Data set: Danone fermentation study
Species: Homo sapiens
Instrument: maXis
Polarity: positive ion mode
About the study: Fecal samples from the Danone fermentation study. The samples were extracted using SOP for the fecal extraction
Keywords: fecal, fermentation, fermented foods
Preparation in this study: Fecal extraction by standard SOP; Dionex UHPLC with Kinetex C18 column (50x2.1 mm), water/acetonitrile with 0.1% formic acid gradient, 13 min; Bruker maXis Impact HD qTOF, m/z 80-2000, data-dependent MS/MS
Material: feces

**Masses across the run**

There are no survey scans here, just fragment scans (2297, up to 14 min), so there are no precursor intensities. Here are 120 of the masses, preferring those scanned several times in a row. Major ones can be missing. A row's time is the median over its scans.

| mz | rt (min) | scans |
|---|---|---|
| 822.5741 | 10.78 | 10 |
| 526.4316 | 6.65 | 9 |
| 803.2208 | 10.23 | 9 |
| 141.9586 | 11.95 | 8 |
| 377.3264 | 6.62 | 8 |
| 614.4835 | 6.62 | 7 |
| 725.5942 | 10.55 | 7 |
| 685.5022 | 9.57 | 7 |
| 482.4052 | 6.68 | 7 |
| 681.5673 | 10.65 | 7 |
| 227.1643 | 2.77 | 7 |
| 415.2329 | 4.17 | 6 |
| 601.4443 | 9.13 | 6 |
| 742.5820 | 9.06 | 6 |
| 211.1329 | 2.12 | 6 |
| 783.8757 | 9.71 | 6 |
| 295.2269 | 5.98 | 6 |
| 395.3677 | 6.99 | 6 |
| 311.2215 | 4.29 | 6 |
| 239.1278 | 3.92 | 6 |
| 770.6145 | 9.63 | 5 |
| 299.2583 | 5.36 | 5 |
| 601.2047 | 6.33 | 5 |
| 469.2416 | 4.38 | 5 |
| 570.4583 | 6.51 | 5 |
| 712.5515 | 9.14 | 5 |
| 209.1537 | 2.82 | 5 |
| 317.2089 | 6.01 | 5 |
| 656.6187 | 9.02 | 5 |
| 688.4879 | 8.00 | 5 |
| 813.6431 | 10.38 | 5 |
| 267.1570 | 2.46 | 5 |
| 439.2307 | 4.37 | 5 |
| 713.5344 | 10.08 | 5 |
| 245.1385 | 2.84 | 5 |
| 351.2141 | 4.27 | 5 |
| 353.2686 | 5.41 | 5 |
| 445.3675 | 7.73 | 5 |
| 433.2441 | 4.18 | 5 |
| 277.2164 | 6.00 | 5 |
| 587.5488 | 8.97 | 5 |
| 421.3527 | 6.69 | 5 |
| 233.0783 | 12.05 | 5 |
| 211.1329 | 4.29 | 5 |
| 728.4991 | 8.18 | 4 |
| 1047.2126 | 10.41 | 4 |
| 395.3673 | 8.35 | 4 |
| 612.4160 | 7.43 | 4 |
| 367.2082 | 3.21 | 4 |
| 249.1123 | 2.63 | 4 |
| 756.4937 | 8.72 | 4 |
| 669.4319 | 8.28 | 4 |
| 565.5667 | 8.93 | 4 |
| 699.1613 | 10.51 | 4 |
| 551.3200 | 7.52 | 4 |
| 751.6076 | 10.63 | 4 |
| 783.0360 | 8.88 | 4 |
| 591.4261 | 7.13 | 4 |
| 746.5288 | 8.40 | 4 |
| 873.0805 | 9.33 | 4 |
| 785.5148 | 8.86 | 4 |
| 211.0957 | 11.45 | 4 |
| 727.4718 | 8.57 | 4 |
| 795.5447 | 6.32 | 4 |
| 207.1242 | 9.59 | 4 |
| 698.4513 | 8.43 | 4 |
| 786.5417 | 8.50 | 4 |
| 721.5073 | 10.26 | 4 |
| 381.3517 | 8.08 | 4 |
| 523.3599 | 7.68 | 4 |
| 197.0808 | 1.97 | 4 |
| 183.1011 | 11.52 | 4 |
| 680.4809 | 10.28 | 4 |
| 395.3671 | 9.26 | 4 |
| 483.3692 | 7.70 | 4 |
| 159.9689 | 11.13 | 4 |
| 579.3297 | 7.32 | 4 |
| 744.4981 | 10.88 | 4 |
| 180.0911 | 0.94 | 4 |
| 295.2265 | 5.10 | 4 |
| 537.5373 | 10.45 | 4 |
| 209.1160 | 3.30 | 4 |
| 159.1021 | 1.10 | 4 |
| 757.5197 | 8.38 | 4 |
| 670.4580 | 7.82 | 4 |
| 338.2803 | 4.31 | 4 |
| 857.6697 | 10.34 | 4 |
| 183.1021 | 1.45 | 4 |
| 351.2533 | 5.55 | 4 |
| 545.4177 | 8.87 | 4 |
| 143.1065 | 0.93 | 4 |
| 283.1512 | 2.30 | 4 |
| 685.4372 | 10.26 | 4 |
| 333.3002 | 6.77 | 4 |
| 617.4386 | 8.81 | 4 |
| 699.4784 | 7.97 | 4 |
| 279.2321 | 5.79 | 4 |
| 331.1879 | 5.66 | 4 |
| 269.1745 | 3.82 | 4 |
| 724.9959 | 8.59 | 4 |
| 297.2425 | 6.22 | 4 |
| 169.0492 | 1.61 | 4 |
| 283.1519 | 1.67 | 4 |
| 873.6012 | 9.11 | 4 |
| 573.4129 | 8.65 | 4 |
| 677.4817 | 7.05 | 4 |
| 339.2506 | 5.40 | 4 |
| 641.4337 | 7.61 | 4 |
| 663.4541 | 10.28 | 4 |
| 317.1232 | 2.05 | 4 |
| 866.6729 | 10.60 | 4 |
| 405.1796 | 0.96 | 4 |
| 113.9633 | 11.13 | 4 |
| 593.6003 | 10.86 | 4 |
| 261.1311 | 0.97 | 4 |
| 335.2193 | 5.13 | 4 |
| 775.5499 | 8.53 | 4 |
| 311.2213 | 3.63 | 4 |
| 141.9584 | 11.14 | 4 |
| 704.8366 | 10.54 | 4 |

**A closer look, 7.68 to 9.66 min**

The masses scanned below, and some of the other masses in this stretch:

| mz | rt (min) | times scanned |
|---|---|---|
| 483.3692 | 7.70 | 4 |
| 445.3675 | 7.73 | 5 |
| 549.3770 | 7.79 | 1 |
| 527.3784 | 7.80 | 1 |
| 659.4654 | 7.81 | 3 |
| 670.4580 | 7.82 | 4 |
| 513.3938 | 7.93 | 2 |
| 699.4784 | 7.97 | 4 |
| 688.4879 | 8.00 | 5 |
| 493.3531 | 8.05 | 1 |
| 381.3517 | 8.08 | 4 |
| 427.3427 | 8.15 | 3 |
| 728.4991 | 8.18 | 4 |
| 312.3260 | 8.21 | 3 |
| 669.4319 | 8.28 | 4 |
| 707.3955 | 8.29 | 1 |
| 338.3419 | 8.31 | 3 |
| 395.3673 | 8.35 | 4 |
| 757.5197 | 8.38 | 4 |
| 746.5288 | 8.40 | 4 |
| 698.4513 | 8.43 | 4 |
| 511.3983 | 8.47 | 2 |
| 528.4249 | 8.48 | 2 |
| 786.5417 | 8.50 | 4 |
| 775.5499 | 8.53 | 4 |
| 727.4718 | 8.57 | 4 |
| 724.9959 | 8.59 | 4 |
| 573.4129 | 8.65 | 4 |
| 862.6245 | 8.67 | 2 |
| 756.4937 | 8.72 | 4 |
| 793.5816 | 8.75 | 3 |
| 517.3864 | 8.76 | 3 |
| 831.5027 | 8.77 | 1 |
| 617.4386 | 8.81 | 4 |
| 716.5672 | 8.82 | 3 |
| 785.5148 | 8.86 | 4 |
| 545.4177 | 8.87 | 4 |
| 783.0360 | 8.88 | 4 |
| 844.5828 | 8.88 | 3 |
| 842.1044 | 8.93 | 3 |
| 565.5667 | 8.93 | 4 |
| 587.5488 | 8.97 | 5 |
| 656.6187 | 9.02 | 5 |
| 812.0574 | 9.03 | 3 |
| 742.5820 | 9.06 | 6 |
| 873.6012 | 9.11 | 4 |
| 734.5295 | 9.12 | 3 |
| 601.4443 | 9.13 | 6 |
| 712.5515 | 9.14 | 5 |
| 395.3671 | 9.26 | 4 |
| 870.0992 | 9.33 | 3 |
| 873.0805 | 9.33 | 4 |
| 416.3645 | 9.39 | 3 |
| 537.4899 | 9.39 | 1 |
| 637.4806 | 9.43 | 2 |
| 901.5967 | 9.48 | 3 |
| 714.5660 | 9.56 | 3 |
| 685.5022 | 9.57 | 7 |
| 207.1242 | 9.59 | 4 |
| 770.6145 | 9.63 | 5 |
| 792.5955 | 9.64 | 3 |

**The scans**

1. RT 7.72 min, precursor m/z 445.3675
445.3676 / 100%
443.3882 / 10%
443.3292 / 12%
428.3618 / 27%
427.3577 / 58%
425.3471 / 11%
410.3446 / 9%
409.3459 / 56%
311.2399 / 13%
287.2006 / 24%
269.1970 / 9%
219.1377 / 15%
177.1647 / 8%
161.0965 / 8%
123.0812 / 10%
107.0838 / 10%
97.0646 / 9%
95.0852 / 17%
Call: The ion is C29H49O3+.

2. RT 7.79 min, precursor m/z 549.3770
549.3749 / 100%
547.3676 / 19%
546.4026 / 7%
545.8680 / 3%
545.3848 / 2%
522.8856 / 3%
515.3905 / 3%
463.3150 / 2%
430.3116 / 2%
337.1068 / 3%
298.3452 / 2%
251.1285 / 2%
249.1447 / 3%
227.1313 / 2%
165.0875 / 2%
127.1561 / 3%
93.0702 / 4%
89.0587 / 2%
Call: Precursor loses H2S to 515.3905. Low-mass fragments fit 93.0702 C7H9+.

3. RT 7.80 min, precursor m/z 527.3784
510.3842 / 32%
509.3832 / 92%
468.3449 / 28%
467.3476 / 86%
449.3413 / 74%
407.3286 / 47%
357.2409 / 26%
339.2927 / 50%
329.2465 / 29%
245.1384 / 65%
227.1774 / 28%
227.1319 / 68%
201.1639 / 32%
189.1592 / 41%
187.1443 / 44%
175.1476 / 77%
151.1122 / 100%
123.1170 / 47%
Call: Low-mass fragments fit 151.1122 C10H15O+, 123.1170 C9H15+.

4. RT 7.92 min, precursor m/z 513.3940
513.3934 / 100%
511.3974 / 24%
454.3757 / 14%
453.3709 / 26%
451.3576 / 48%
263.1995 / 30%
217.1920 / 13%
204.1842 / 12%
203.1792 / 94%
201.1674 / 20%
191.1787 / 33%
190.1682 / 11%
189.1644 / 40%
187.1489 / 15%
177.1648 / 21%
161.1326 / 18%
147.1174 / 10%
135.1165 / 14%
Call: Fragment formulas: 451.3576 C31H47O2+, 203.1792 C15H23+, 189.1644 C14H21+. The ion is C33H53O4+. Class: Prenol lipids.

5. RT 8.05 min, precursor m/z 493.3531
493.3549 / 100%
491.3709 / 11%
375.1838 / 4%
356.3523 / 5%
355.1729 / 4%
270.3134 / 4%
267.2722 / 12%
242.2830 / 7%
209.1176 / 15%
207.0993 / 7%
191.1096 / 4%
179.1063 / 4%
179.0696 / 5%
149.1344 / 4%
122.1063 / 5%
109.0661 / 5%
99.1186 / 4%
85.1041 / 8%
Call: Fragments: 209.1176 C12H17O3+, 179.1063 C11H15O2+, 179.0696 C10H11O3+. Ion formula probably C29H49O6+.

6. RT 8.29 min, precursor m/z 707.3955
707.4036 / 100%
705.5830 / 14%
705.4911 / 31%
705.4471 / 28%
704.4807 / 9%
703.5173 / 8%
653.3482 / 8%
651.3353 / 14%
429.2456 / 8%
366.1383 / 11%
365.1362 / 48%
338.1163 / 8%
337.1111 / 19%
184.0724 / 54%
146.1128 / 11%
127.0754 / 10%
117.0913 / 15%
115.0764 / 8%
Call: Precursor loses C4H8 to 651.3353. Low-mass fragments fit 127.0754 C7H11O2+, 117.0913 C6H13O2+.

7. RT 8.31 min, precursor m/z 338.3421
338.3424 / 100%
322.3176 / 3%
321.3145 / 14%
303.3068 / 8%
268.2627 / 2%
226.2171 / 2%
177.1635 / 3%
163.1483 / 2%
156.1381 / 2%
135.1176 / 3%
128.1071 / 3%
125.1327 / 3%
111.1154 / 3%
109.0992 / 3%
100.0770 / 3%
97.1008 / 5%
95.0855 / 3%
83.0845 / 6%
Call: Fragment formulas: 321.3145 C22H41O+, 125.1327 C9H17+, 97.1008 C7H13+, 95.0855 C7H11+. Ion C22H44NO+, likely [M+H]+ of C22H43NO; structure open. Class: Fatty Acyls.

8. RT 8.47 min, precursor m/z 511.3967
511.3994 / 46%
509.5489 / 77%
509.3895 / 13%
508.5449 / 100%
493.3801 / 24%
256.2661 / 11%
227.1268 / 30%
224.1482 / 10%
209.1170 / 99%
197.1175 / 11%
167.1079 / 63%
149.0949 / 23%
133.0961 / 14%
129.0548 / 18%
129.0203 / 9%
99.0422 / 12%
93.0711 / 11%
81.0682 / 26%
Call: Low-mass fragments fit 129.0548 C6H9O3+.

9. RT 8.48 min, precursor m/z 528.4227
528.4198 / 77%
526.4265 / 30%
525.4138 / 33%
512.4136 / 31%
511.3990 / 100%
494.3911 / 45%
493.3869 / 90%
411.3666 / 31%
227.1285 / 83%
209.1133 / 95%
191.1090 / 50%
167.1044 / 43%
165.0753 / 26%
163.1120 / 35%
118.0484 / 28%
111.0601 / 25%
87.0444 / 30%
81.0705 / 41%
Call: Precursor loses H2O + NH3 to 493.3869. Low-mass fragments fit 163.1120 C11H15O+, 87.0444 C4H7O2+, 81.0705 C6H9+.

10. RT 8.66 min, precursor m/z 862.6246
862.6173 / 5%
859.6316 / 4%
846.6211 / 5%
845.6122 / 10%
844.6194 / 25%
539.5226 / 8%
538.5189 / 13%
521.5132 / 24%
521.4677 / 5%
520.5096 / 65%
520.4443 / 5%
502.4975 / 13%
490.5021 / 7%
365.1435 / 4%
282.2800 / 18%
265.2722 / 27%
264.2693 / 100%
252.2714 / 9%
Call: Assigned product ions: 520.5096 C34H66NO2+, 282.2800 C18H36NO+, 264.2693 C18H34N+. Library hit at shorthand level: Hex2Cer 18:1;O2/16:0 | C46H87NO13 | [M+H]+. Double-bond positions are not determined.

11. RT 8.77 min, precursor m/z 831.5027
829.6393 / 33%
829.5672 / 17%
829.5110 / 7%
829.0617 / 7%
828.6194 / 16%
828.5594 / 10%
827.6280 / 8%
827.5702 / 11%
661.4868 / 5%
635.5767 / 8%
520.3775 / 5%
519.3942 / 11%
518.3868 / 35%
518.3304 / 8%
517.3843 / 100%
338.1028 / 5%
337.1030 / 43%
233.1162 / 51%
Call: Ion formula probably C48H72NaO10+.

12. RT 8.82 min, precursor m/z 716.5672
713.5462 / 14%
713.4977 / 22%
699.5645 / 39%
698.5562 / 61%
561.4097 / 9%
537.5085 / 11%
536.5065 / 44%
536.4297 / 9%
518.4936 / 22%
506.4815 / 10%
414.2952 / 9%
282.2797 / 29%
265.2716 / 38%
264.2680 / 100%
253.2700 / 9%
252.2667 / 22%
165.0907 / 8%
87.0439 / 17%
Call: Assigned ions: 698.5562 C40H76NO8+, 264.2680 C18H34N+. Ion C40H78NO9+, likely [M+H]+ of C40H77NO9; structure open. Class: Sphingolipids.

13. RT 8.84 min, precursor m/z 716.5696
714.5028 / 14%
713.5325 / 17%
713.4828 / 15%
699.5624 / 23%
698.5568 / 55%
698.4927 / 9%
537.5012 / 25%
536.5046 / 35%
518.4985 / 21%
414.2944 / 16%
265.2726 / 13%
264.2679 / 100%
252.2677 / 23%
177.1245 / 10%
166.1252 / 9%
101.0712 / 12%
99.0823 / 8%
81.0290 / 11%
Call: Assigned product ions: 698.5568 C40H76NO8+, 537.5012 C38H65O+, 536.5046 C34H66NO3+, 264.2679 C18H34N+. The ion is C40H78NO9+. Class: Sphingolipids.

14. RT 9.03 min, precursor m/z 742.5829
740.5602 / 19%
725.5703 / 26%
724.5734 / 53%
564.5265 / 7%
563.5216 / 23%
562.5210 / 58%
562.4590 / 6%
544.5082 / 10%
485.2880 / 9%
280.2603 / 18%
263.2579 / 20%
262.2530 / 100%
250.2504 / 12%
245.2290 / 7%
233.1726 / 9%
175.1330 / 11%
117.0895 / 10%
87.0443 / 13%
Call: Fragments: 724.5734 C42H78NO8+, 562.5210 C36H68NO3+, 544.5082 C36H66NO2+, 262.2530 C18H32N+, 175.1330 C9H19O3+, 87.0443 C4H7O2+. Ion C42H80NO9+, likely [M+H]+ of C42H79NO9; structure open.

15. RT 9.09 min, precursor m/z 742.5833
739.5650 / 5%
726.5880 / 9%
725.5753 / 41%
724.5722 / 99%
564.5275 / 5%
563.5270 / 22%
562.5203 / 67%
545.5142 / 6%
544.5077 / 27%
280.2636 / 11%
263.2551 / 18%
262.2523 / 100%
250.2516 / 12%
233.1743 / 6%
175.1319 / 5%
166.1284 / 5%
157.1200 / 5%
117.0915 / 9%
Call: Fragments: 724.5722 C42H78NO8+, 562.5203 C36H68NO3+, 544.5077 C36H66NO2+, 262.2523 C18H32N+. Ion C42H80NO9+, likely [M+H]+ of C42H79NO9; structure open. Class: Sphingolipids.

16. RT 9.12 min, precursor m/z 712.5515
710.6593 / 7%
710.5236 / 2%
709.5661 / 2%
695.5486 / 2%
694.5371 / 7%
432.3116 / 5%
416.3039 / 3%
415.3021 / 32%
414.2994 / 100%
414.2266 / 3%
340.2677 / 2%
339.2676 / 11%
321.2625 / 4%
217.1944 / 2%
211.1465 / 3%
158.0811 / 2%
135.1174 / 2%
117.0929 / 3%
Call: Assigned ions: 414.2994 C26H40NO3+, 339.2676 C24H35O+. Ion C44H74NO6+, likely [M+H]+ of C44H73NO6; structure open. Class: Steroids and steroid derivatives.
Structure candidates for C44H73NO6 [M+H]+, most likely first: CCCCCC=CCC=CCCCCCCCC(=O)OC1CCC2(C)C(CCC3C2CC(O)C2(C)C(C(C)CCC(=O)NCC(=O)O)CCC32)C1 (48%); something else (52%)

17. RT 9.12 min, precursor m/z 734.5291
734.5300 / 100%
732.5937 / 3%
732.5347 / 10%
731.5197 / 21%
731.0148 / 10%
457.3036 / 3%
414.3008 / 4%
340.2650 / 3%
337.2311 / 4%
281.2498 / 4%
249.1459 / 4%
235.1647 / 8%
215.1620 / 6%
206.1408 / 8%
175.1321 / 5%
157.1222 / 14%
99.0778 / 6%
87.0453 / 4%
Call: The ion is C44H73NNaO6+. This ion alone may not settle the call.

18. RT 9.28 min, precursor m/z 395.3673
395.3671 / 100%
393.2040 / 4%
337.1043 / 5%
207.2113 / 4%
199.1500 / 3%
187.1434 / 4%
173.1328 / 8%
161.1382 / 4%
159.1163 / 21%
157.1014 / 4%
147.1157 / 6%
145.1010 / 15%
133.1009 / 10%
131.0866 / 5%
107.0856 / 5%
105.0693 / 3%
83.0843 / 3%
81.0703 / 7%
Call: Assigned ions: 173.1328 C13H17+, 159.1163 C12H15+, 145.1010 C11H13+, 133.1009 C10H13+, 107.0856 C8H11+, 81.0703 C6H9+. The ion is C29H47+.
Structure candidates, most likely first: Ikshusterol, CCC(CCC(C)C1CCC2C3C(O)C=C4CC(O)CCC4(C)C3CCC12C)C(C)C as [M+H-2H2O]+ (6%); CCC(CCC(C)C1CCC2C3C=CC4=CC=CCC4(C)C3CCC12C)C(C)C as [M+H]+ (5%); something else (89%)

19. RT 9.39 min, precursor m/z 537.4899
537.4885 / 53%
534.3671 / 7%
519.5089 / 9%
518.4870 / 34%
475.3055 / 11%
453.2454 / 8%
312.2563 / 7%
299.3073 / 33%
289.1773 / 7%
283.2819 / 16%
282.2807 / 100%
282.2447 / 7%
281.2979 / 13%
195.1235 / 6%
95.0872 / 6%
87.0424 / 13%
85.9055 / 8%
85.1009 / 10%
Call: Low-mass fragments fit 85.1009 C6H13+.

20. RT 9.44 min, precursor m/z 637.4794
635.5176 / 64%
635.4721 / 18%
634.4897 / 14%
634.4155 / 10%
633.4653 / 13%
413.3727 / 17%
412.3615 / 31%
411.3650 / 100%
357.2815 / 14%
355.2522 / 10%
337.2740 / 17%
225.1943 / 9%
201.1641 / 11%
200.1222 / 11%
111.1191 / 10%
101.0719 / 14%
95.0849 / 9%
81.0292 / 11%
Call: Low-mass fragments fit 95.0849 C7H11+.

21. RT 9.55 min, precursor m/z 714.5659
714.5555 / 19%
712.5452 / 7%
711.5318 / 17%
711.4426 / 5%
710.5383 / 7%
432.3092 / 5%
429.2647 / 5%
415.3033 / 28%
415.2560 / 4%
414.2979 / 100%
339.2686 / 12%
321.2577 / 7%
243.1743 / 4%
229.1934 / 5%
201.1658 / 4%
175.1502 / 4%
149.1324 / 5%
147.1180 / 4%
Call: Peaks explained: 432.3092 C26H42NO4+, 429.2647 C26H37O5+, 339.2686 C24H35O+, 321.2577 C24H33+, 149.1324 C11H17+. The ion is C44H76NO6+. Class: Steroids and steroid derivatives.

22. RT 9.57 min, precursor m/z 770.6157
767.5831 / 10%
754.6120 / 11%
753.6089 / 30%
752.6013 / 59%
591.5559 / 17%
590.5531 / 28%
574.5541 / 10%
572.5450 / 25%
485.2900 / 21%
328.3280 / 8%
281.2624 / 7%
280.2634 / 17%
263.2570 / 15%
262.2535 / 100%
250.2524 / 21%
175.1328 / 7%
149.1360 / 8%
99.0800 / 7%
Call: Assigned ions: 752.6013 C44H82NO8+, 262.2535 C18H32N+. [M+H]+ of HexCer 38:2;O3, C44H83NO9.

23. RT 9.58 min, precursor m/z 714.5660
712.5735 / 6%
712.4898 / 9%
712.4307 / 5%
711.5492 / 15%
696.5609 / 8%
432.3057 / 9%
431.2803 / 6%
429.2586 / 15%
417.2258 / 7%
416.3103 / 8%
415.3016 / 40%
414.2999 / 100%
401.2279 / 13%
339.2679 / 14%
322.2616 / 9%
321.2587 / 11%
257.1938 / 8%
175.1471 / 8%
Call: Assigned product ions: 414.2999 C26H40NO3+, 339.2679 C24H35O+. The ion is C44H76NO6+. Class: Steroids and steroid derivatives.

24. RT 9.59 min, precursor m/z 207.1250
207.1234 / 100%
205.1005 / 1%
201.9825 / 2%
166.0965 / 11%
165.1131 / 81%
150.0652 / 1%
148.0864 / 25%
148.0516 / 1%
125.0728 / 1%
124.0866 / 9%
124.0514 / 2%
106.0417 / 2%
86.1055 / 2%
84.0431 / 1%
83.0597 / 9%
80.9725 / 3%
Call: Fragment formulas: 166.0965 C8H12N3O+, 165.1131 C8H13N4+, 148.0864 C8H10N3+, 124.0866 C6H10N3+, 83.0597 C4H7N2+. Ion C10H15N4O+, likely [M+H]+ of C10H14N4O; structure open.

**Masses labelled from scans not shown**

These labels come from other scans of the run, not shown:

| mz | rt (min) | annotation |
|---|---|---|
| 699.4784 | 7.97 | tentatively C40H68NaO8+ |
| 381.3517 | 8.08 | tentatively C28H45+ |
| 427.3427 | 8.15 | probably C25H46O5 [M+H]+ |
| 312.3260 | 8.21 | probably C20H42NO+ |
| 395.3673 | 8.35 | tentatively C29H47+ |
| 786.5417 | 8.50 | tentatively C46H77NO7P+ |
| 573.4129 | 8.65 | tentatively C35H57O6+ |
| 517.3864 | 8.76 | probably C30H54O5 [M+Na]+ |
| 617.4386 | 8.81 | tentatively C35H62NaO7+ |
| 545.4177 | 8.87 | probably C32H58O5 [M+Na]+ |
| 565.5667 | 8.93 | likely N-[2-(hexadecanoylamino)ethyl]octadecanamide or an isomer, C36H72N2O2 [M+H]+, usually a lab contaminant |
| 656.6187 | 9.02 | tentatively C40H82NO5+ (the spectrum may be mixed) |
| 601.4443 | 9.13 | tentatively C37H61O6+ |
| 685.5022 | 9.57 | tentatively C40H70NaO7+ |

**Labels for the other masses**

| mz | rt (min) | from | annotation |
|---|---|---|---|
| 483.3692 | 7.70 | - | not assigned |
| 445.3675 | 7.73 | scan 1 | C29H49O3+ |
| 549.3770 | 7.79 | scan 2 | not assigned |
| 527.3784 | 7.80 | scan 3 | not assigned |
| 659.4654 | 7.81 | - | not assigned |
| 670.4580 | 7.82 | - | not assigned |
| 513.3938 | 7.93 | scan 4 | C33H53O4+ |
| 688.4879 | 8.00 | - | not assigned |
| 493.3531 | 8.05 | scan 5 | tentatively C29H49O6+ |
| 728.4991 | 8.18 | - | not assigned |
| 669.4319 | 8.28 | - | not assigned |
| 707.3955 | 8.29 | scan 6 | not assigned |
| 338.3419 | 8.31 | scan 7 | probably C22H43NO [M+H]+ |
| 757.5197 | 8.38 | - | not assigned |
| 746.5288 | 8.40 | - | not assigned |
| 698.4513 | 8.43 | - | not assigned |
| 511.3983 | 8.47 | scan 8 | not assigned |
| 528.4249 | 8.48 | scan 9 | not assigned |
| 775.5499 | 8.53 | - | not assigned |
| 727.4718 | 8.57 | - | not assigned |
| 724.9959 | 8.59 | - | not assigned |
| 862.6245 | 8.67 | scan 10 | putatively Hex2Cer 18:1;O2/16:0, C46H87NO13 [M+H]+ |
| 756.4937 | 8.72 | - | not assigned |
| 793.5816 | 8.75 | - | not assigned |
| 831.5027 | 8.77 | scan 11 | tentatively C48H72NaO10+ |
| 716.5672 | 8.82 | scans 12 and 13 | probably C40H77NO9 [M+H]+ |
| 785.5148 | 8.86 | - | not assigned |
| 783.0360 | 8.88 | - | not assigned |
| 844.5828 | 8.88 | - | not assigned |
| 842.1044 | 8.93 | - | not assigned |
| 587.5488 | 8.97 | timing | probably [M+Na]+ of the molecule that gives 565.5667 (likely N-[2-(hexadecanoylamino)ethyl]octadecanamide or an isomer), usually a lab contaminant |
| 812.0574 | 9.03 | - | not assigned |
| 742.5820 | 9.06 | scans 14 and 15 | probably C42H79NO9 [M+H]+ |
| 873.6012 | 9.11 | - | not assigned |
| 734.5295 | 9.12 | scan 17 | probably C44H73NNaO6+ |
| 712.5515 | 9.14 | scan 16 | probably C44H73NO6 [M+H]+ |
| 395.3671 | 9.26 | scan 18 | C29H47+ |
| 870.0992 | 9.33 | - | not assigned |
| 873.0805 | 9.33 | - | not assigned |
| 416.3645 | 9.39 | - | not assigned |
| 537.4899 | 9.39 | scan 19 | not assigned |
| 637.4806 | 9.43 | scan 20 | not assigned |
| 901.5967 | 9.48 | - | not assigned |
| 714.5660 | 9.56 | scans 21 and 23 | C44H76NO6+ |
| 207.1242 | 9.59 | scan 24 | probably C10H14N4O [M+H]+ |
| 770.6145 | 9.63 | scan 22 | HexCer 38:2;O3, C44H83NO9 [M+H]+ |
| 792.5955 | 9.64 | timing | probably [M+Na]+ of the molecule that gives 770.6145 (HexCer 38:2;O3) |

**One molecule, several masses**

- At 8.93 min, 2 masses probably come from one molecule, likely N-[2-(hexadecanoylamino)ethyl]octadecanamide or an isomer (C36H72N2O2), usually a lab contaminant: 565.5667 [M+H]+ and 587.5488 [M+Na]+.
- At 9.63 min, 2 masses probably come from one molecule, HexCer 38:2;O3 (C44H83NO9): 770.6145 [M+H]+ and 792.5955 [M+Na]+.